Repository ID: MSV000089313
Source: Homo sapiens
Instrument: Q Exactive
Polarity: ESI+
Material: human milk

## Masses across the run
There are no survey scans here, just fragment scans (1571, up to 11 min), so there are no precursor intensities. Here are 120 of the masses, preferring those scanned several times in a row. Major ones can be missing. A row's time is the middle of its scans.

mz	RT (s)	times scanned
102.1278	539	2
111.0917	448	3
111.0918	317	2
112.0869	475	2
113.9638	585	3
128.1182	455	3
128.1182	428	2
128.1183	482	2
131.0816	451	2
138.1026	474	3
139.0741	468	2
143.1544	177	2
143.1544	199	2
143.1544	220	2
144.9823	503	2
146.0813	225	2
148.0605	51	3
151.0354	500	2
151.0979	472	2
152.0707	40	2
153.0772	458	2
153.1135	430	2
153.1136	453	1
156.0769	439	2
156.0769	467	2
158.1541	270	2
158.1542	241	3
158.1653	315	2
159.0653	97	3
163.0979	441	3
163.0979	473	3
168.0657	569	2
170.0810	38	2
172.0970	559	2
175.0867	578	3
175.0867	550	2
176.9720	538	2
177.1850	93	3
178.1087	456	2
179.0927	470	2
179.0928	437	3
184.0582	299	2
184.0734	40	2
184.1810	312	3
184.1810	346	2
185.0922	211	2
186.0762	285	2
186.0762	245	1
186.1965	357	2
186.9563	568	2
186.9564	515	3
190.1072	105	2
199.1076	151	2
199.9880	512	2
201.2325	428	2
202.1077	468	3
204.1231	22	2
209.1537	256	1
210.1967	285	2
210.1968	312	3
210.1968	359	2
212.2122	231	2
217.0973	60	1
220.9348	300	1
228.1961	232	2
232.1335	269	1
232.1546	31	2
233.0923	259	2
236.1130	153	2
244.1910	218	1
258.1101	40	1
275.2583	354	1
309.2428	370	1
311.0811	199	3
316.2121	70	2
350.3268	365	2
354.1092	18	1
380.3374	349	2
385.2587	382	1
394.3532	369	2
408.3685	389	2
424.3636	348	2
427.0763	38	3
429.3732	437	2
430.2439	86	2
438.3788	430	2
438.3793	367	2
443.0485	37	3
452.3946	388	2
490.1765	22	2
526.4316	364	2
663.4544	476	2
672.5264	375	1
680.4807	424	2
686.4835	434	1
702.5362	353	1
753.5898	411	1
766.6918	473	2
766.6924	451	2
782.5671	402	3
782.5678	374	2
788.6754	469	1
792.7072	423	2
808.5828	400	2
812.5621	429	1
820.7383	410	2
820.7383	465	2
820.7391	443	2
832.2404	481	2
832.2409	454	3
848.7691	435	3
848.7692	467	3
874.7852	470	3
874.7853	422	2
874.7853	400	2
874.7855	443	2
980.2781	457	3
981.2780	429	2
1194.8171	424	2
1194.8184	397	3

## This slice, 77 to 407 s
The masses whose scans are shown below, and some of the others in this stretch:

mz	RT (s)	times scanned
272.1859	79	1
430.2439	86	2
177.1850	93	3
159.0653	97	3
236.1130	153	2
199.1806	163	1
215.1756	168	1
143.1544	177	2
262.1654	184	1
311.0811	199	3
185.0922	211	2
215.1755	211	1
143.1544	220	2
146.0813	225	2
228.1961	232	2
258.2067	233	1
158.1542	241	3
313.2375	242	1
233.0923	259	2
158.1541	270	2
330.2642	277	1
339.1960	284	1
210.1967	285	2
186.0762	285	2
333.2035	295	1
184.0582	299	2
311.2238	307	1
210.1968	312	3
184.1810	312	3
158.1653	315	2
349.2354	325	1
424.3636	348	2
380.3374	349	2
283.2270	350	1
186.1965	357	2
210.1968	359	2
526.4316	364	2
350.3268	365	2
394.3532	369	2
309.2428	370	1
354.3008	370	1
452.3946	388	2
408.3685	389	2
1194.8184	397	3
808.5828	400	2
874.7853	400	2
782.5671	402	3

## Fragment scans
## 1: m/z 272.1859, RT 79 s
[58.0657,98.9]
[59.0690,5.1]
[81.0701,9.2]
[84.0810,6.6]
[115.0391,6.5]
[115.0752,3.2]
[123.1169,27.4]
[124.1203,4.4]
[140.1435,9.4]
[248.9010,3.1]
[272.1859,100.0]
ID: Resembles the [M+H]+ spectrum of 2,2,6,6-Tetramethyl-4-piperidinyl methacrylate (C=C(C)C(=O)OC1CC(C)(C)NC(C)(C)C1, m/z 226.1802); the precursor differs by +CH2O2. That gives C14H25NO4 ([M+H]+). Treat the relationship as a lead only.

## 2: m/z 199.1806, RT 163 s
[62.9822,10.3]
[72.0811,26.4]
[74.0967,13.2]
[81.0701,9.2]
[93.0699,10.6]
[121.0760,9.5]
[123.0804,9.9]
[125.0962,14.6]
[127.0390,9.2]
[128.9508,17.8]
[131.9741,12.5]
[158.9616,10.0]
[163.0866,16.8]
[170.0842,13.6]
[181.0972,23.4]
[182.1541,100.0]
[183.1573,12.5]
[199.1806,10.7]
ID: Ion C11H23N2O+, likely [M+H]+ of C11H22N2O; structure open. (p = 0.79)

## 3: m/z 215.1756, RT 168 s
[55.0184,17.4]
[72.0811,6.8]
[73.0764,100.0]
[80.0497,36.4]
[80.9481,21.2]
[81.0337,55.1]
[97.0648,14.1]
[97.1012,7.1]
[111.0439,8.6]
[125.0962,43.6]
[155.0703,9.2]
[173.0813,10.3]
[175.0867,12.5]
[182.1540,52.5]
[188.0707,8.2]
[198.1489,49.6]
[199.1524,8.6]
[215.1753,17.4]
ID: Ion C11H23N2O2+, likely [M+H]+ of C11H22N2O2; structure open. (p = 0.93).
Candidates for C11H22N2O2 [M+H]+, with the chance of each:
N-(3-aminopropyl)-N-hydroxyoct-2-enamide, CCCCCC=CC(=O)N(O)CCCN: 0.13
none of these: 0.87

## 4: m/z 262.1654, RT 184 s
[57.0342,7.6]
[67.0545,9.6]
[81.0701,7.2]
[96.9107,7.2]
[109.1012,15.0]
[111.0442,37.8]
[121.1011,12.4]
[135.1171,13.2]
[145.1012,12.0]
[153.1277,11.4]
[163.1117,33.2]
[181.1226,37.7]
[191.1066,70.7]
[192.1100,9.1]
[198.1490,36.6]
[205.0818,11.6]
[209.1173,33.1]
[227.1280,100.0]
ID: Ion formula C12H24NO5+; adduct and structure open. (p = 1.00)

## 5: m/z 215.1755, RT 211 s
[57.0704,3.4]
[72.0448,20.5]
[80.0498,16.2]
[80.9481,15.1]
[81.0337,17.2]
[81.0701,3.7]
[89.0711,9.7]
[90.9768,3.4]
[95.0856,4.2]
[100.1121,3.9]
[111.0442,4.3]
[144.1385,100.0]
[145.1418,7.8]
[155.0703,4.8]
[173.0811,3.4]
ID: Best ion formula, uncertain: C11H23N2O2+. (p = 0.67) Likely class: Carboxylic acids and derivatives.

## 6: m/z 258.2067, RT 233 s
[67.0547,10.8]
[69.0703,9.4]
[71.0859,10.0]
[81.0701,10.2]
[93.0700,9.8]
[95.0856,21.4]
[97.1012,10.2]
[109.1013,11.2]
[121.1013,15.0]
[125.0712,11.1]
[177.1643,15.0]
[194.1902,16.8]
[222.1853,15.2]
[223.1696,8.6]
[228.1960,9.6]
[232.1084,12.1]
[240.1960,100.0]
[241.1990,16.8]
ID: Ion C14H28NO3+, likely [M+H]+ of C14H27NO3; structure open. (p = 0.95). Likely class: Fatty Acyls.
Candidates for C14H27NO3 [M+H]+, with the chance of each:
14-amino-14-oxotetradecanoic acid, NC(=O)CCCCCCCCCCCCC(=O)O (in silico): 0.16
none of these: 0.84

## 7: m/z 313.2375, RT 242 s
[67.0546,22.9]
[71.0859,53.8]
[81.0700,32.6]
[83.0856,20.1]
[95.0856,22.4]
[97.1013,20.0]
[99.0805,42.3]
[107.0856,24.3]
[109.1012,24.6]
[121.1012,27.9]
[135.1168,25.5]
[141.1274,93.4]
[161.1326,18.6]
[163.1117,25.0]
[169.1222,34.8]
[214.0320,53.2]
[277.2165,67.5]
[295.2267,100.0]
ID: Ion formula C18H33O4+; adduct and structure open. (p = 1.00)

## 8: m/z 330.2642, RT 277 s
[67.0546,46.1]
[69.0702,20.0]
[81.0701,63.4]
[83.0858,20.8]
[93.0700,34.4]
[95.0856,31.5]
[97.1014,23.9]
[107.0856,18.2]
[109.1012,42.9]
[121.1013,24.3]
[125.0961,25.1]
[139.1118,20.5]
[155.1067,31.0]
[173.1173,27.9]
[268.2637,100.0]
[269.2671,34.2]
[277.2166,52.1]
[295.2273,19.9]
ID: Ion formula C18H36NO4+; adduct and structure open. (p = 1.00)

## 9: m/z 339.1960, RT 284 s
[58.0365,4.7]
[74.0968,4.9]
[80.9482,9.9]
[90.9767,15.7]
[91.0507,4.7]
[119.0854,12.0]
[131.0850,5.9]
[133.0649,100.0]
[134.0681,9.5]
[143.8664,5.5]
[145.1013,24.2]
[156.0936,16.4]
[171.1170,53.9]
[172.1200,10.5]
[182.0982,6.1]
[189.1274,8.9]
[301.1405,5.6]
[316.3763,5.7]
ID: Ion formula C22H27O3+; adduct and structure open. (p = 1.00) Likely class: Benzene and substituted derivatives.

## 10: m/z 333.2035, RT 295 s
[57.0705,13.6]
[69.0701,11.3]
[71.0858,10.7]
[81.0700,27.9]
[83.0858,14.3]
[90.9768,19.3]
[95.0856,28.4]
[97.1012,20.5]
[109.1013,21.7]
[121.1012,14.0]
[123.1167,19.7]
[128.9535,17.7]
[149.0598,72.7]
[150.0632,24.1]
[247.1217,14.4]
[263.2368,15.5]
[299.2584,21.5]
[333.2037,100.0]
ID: Best ion formula, uncertain: C18H30NaO4+. This ion alone may not settle the call. (p = 0.76)

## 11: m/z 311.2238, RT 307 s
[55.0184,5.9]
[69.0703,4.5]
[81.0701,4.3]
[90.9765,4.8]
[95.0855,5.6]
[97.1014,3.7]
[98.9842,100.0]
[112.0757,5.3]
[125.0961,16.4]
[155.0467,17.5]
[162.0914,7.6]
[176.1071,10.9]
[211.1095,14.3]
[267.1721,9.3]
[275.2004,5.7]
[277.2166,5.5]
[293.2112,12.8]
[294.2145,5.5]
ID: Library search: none. Formula: undetermined. Low-mass fragments fit 95.0855 C7H11+.

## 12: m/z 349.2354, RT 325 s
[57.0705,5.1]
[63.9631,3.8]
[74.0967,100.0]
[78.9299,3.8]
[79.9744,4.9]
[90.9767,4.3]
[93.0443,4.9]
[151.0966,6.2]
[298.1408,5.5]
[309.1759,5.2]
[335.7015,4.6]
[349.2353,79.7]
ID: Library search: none. Formula: undetermined. Low-mass fragments fit 151.0966 C6H15O4+, 74.0967 C4H12N+.

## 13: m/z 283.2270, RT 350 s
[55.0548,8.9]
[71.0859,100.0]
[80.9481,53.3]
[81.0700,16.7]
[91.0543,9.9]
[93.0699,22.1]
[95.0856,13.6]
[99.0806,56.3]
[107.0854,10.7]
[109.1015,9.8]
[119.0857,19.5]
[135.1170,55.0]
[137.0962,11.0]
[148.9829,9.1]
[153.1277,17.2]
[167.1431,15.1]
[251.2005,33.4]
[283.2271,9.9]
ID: Ion formula C17H31O3+; adduct and structure open. (p = 0.99)

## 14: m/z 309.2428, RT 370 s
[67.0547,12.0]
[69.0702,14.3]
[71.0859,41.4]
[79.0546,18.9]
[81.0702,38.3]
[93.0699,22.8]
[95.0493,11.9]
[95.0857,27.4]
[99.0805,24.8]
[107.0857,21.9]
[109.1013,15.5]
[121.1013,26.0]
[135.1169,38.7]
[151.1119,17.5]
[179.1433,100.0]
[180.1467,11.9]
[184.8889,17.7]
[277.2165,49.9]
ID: A weak lead: FA 18:3;O methyl ester, C19H32O3, [M+H]+. (p = 0.63)

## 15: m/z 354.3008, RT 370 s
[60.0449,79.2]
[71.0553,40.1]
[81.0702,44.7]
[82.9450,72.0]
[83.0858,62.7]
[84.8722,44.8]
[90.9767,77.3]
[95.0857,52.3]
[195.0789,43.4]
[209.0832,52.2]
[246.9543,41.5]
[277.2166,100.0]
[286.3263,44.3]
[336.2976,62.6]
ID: Ion formula C21H40NO3+; adduct and structure open. Some main peaks are unassigned, so the spectrum may be mixed.

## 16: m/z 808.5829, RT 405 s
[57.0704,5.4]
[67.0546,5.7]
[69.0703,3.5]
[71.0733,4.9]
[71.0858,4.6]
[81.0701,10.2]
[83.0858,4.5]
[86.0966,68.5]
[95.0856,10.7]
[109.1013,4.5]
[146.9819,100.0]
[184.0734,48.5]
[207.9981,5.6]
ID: Best ion formula, uncertain: C44H84NNaO8P+. (p = 0.52)

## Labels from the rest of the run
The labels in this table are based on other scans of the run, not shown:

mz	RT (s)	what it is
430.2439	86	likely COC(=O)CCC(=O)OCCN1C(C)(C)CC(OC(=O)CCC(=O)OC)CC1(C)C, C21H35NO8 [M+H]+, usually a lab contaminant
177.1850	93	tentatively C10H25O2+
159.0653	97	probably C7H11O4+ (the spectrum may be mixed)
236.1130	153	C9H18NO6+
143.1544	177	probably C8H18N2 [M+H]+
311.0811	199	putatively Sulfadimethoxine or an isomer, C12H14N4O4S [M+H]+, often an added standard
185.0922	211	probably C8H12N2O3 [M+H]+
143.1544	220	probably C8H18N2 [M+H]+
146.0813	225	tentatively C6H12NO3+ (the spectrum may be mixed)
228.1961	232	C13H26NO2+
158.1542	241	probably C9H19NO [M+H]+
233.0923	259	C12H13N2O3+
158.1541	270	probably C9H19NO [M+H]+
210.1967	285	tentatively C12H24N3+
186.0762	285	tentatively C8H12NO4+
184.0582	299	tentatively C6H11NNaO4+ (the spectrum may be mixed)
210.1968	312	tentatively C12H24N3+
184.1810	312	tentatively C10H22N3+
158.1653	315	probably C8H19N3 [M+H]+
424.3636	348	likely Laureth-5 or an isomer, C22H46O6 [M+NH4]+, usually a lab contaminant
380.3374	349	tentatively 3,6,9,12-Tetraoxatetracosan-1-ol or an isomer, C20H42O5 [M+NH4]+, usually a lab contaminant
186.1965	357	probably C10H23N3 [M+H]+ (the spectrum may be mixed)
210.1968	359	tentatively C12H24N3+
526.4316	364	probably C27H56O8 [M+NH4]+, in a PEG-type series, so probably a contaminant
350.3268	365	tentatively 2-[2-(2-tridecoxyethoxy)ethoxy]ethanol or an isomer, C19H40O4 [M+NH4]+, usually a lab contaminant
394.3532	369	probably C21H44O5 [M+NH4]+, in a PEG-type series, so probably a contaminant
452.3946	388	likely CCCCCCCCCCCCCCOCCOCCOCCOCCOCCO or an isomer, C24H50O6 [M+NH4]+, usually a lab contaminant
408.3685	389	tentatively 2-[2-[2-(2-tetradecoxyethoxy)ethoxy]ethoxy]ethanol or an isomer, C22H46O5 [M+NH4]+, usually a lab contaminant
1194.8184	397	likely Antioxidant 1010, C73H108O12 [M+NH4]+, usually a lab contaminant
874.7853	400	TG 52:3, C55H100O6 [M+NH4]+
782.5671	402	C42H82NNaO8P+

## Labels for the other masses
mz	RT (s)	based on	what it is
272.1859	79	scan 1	probably C14H25NO4 [M+H]+
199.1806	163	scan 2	probably C11H22N2O [M+H]+
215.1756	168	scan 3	probably C11H22N2O2 [M+H]+
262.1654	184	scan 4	C12H24NO5+
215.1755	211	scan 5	tentatively C11H23N2O2+
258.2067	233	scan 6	probably C14H27NO3 [M+H]+
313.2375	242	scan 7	C18H33O4+
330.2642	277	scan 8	C18H36NO4+
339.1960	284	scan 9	C22H27O3+
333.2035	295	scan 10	tentatively C18H30NaO4+
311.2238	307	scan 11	no label
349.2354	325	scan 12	no label
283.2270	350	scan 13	C17H31O3+
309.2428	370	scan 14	tentatively FA 18:3;O methyl ester, C19H32O3 [M+H]+
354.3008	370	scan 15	probably C21H40NO3+ (the spectrum may be mixed)
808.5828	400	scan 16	tentatively C44H84NNaO8P+